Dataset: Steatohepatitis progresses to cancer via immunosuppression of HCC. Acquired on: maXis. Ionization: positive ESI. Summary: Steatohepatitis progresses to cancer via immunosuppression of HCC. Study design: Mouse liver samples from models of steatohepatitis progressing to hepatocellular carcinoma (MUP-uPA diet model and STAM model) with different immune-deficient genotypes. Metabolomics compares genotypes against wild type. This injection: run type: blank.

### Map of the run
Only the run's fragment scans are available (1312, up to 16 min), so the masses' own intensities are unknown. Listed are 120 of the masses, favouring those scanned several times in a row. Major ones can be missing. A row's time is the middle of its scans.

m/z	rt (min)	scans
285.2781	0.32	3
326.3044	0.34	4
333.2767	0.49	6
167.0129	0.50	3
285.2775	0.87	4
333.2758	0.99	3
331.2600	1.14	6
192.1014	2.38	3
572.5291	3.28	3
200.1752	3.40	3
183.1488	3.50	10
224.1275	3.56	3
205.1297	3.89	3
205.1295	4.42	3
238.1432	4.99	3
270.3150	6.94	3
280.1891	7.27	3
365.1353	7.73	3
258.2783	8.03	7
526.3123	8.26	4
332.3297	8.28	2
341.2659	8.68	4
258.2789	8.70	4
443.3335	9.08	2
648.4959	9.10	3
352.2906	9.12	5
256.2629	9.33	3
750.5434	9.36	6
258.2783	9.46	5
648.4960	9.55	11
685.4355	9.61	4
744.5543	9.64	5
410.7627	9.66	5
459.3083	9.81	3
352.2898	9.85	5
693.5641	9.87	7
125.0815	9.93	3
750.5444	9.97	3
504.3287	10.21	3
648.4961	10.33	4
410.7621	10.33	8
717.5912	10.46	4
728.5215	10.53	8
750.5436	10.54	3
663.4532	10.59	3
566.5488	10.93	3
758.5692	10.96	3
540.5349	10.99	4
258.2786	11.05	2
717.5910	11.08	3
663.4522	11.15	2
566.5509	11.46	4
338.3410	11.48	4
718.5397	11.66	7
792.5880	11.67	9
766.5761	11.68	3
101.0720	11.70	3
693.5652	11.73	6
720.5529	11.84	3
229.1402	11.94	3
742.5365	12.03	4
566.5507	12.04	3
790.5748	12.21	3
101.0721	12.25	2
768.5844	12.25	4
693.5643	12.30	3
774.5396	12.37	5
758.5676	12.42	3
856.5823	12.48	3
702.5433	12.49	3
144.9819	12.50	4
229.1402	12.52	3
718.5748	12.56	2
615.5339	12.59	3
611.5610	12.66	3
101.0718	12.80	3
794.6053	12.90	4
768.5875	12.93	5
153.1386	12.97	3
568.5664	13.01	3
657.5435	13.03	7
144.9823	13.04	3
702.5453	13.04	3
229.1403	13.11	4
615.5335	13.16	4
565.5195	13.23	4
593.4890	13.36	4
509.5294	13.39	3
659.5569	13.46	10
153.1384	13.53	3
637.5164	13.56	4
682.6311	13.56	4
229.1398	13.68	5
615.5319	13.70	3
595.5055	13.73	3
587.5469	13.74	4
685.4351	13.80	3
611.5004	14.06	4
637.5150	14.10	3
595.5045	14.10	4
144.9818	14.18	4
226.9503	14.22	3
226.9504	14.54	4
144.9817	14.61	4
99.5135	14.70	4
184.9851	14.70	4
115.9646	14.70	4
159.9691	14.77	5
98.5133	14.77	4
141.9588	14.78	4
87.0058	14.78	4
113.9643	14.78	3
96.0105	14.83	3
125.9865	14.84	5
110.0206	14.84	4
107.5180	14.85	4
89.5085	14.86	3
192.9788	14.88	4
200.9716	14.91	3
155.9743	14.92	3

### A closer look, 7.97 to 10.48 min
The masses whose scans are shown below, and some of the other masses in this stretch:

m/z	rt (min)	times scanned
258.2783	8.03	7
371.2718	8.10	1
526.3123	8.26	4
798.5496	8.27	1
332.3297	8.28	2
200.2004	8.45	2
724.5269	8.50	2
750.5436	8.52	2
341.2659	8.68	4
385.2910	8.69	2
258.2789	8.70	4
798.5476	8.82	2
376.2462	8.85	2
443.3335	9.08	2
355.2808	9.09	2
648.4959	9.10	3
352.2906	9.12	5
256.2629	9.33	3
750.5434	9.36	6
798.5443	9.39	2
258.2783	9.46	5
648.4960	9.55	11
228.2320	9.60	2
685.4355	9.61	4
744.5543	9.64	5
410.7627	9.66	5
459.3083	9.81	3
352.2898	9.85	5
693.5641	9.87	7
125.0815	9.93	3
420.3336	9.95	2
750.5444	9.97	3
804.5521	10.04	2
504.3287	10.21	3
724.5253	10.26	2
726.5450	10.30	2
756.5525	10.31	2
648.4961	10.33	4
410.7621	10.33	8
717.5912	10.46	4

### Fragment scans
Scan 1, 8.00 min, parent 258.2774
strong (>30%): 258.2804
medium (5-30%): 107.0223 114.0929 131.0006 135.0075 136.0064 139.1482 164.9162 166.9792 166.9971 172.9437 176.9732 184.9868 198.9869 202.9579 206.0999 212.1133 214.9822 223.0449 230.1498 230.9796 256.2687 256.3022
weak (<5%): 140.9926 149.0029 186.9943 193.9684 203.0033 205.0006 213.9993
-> No annotation.

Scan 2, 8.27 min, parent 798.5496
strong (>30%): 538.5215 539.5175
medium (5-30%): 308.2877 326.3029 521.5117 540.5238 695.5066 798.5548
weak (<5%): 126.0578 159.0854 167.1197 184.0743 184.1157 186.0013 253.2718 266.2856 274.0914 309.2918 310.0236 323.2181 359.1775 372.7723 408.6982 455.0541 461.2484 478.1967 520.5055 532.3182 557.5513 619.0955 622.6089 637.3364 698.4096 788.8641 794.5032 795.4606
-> Likely formula C40H80NO12P ([M+H]+, ion C40H81NO12P+). Likely class: Sphingolipids.
Annotated peaks: 186.0013 C6H4NO6+; 266.2856 C18H36N+; 326.3029 C20H40NO2+; 521.5117 C38H65+; 538.5215 C34H68NO3+; 539.5175 C38H67O+; 695.5066 C40H71O9+; 798.5548 C40H81NO12P+ precursor

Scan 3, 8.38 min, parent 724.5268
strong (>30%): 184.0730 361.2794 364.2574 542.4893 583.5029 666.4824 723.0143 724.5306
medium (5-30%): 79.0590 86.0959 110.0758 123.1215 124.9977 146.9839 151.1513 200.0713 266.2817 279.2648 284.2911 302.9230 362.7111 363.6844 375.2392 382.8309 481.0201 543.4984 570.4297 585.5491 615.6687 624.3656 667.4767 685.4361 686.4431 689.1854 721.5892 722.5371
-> Ion formula probably C41H75NO7P+.

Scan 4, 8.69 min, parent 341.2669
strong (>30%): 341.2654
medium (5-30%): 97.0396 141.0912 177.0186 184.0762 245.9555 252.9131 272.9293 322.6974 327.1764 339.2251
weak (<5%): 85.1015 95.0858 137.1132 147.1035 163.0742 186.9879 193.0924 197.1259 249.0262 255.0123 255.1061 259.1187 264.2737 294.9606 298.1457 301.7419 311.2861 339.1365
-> Small ions: 95.0858 C7H11+, 85.1015 C6H13+.

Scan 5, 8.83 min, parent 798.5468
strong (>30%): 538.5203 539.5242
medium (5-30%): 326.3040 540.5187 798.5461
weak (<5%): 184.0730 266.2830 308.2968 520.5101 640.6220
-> Probably PI-Cer 34:0;O3, C40H80NO12P, as [M+H]+.
Annotated peaks: 326.3040 C20H40NO2+; 538.5203 C34H68NO3+; 540.5187 C37H66NO+; 798.5461 C40H81NO12P+ precursor

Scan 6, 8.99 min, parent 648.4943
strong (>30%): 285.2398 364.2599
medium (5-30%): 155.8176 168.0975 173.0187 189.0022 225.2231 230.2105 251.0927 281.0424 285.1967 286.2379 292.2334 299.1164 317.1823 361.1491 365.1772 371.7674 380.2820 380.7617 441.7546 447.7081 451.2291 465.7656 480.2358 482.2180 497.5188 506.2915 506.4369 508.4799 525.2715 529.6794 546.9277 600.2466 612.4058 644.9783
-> Tentatively the lipid PE O-30:1 (C35H70NO7P, [M+H]+).
Annotated peaks: 225.2231 C15H29O+; 230.2105 C13H28NO2+; 285.2398 C17H33O3+; 286.2379 C16H32NO3+; 364.2599 C18H39NO4P+

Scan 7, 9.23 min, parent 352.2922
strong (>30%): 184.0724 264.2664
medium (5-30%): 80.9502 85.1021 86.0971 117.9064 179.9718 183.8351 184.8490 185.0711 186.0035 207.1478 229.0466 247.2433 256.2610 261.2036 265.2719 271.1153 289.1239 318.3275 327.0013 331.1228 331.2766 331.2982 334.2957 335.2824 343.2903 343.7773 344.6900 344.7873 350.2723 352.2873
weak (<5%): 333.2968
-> Small ions: 86.0971 C5H12N+, 85.1021 C6H13+.

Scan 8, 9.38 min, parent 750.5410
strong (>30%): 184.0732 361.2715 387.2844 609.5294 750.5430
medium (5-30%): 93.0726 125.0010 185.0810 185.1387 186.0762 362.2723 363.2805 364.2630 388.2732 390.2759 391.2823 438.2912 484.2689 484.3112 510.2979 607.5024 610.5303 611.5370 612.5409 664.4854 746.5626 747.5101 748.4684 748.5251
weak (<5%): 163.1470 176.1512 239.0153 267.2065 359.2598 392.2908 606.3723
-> The ion is C43H77NO7P+. Likely class: Glycerophospholipids.
Annotated peaks: 125.0010 C2H6O4P+; 163.1470 C12H19+; 184.0732 C5H15NO4P+; 185.0810 C9H13O4+; 267.2065 C13H32O3P+; 359.2598 C23H35O3+; 361.2715 C23H37O3+; 391.2823 C24H39O4+; 510.2979 C27H45NO6P+; 609.5294 C41H69O3+; 664.4854 C42H67NO3P+; 750.5430 C43H77NO7P+ precursor

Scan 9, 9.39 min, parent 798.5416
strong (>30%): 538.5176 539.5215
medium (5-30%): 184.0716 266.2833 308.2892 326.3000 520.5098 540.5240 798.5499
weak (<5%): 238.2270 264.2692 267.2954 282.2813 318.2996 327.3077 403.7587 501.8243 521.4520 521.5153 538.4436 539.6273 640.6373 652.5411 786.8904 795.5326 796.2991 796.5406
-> Likely formula C40H80NO12P ([M+H]+, ion C40H81NO12P+). Likely class: Sphingolipids.
Annotated peaks: 184.0716 C5H15NO4P+; 264.2692 C18H34N+; 266.2833 C18H36N+; 327.3077 C24H39+; 520.5098 C34H66NO2+; 538.5176 C34H68NO3+; 798.5499 C40H81NO12P+ precursor

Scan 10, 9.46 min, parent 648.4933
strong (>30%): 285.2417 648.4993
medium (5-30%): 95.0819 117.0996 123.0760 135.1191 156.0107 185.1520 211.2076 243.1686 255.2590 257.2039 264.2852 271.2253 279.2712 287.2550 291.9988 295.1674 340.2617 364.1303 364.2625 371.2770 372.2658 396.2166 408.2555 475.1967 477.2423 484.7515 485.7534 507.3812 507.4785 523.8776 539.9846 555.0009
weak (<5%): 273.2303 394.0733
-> Probably PE O-30:1, C35H70NO7P, as [M+H]+.
Annotated peaks: 185.1520 C11H21O2+; 211.2076 C14H27O+; 271.2253 C16H31O3+; 285.2417 C17H33O3+; 287.2550 C17H35O3+; 364.2625 C18H39NO4P+; 372.2658 C20H39NO3P+; 396.2166 C17H35NO7P+; 507.3812 C27H56O6P+; 507.4785 C33H63O3+; 648.4993 C35H71NO7P+ precursor

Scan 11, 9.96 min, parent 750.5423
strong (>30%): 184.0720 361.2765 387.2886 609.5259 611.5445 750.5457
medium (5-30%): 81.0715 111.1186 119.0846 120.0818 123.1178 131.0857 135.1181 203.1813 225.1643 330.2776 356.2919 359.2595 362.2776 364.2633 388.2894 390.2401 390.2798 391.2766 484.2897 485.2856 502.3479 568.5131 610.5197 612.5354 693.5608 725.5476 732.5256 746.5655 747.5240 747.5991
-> The ion is C43H77NO7P+. Likely class: Glycerophospholipids.
Annotated peaks: 81.0715 C6H9+; 119.0846 C9H11+; 120.0818 C8H10N+; 123.1178 C9H15+; 131.0857 C10H11+; 135.1181 C10H15+; 184.0720 C5H15NO4P+; 203.1813 C15H23+; 225.1643 C17H21+; 330.2776 C22H36NO+; 359.2595 C23H35O3+; 387.2886 C25H39O3+; 609.5259 C41H69O3+; 611.5445 C41H71O3+; 612.5354 C40H70NO3+; 732.5256 C43H75NO6P+; 750.5457 C43H77NO7P+ precursor

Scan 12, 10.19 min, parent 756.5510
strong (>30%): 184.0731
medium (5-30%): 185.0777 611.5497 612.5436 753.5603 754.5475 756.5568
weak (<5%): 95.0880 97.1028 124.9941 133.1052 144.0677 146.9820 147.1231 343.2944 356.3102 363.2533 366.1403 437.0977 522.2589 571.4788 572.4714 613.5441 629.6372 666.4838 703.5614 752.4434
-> Likely formula C42H78NO8P ([M+H]+, ion C42H79NO8P+). Likely class: Glycerophospholipids.
Annotated peaks: 184.0731 C5H15NO4P+; 611.5497 C38H76O3P+; 612.5436 C37H75NO3P+; 756.5568 C42H79NO8P+ precursor

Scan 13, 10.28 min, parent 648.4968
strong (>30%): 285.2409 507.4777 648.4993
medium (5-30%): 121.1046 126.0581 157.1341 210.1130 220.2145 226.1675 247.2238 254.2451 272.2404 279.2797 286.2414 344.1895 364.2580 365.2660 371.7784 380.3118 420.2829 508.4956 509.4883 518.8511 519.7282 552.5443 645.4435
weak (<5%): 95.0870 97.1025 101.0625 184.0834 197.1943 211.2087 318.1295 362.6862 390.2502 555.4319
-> Likely formula C35H70NO7P ([M+H]+, ion C35H71NO7P+). Likely class: Glycerophospholipids.
Annotated peaks: 95.0870 C7H11+; 97.1025 C7H13+; 210.1130 C11H16NO3+; 247.2238 C14H31O3+; 254.2451 C16H32NO+; 285.2409 C17H33O3+; 364.2580 C18H39NO4P+; 380.3118 C23H42NO3+; 420.2829 C21H43NO5P+; 507.4777 C33H63O3+; 555.4319 C29H64O7P+; 648.4993 C35H71NO7P+ precursor

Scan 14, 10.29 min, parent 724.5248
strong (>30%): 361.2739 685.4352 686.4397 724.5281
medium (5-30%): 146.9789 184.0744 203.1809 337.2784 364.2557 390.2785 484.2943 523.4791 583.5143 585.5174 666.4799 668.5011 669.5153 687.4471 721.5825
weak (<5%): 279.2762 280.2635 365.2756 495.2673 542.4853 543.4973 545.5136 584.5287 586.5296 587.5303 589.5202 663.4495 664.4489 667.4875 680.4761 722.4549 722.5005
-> Ion formula probably C41H75NO7P+.

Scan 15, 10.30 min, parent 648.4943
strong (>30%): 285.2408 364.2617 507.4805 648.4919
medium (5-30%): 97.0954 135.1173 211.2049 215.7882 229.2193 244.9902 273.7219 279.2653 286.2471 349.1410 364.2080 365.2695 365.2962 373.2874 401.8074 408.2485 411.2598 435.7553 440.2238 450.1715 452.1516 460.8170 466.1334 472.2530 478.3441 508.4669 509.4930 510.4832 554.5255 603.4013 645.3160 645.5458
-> Likely formula C35H70NO7P ([M+H]+, ion C35H71NO7P+). Likely class: Glycerophospholipids.
Annotated peaks: 135.1173 C10H15+; 211.2049 C14H27O+; 279.2653 C19H35O+; 285.2408 C17H33O3+; 364.2617 C18H39NO4P+; 373.2874 C21H42O3P+; 408.2485 C19H39NO6P+; 507.4805 C33H63O3+; 509.4930 C33H65O3+; 648.4919 C35H71NO7P+ precursor

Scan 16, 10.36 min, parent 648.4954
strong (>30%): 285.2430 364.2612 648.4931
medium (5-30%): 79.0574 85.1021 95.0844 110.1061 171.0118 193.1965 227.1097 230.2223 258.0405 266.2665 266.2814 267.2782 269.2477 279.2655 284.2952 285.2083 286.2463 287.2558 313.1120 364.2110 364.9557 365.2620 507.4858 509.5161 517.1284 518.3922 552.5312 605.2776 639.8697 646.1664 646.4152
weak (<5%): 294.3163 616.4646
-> Likely formula C35H70NO7P ([M+H]+, ion C35H71NO7P+). Likely class: Glycerophospholipids.
Annotated peaks: 85.1021 C6H13+; 95.0844 C7H11+; 193.1965 C14H25+; 266.2814 C18H36N+; 269.2477 C17H33O2+; 279.2655 C19H35O+; 284.2952 C18H38NO+; 285.2430 C17H33O3+; 287.2558 C17H35O3+; 294.3163 C20H40N+; 364.2612 C18H39NO4P+; 518.3922 C28H57NO5P+; 552.5312 C35H70NO3+; 616.4646 C34H67NO6P+; 648.4931 C35H71NO7P+ precursor

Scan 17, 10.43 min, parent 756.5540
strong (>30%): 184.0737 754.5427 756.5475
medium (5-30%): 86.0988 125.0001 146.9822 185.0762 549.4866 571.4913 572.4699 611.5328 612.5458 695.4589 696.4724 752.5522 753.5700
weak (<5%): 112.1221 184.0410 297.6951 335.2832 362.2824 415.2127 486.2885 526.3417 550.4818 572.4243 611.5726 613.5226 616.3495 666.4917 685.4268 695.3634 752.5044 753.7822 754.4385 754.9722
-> Probably PC 34:3, C42H78NO8P, as [M+H]+.
Annotated peaks: 125.0001 C2H6O4P+; 549.4866 C35H65O4+; 550.4818 C34H64NO4+; 572.4699 C36H62NO4+; 612.5458 C37H75NO3P+; 613.5226 C40H69O4+; 756.5475 C42H79NO8P+ precursor

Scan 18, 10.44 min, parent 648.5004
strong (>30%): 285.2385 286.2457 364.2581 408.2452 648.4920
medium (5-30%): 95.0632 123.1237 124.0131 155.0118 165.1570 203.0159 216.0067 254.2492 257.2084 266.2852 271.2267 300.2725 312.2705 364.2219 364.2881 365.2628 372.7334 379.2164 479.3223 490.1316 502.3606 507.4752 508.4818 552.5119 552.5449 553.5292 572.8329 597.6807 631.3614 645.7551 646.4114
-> Ion formula probably C35H71NO7P+. A better scan would help confirm this.

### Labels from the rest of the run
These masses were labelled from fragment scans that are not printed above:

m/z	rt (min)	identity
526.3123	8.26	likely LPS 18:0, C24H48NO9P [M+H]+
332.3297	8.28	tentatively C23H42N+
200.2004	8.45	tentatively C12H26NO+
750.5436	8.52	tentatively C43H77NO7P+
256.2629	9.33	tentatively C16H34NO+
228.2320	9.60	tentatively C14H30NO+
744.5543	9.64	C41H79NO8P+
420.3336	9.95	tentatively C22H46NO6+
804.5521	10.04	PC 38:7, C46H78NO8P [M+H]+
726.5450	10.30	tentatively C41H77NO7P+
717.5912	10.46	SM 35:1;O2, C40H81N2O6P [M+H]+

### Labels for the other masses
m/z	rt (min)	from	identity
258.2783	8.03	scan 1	unlabelled
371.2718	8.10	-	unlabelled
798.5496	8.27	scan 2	probably C40H80NO12P [M+H]+
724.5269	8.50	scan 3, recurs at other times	tentatively C41H75NO7P+ (perhaps background, or a peak's tail)
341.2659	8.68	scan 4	unlabelled
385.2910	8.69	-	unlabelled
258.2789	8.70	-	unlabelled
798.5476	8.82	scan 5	likely PI-Cer 34:0;O3, C40H80NO12P [M+H]+
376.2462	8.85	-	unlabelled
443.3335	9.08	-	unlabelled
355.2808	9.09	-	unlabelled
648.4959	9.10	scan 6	tentatively PE O-30:1, C35H70NO7P [M+H]+
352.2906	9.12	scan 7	unlabelled
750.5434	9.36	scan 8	C43H77NO7P+
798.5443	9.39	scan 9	probably C40H80NO12P [M+H]+
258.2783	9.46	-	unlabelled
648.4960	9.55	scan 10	likely PE O-30:1, C35H70NO7P [M+H]+
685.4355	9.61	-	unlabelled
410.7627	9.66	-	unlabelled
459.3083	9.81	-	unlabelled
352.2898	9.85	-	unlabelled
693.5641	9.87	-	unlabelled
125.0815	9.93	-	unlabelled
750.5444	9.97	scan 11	C43H77NO7P+
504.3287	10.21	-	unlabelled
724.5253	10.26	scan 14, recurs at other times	tentatively C41H75NO7P+ (perhaps background, or a peak's tail)
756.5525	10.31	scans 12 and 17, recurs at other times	likely PC 34:3, C42H78NO8P [M+H]+ (perhaps background, or a peak's tail)
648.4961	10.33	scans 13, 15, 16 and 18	probably C35H70NO7P [M+H]+
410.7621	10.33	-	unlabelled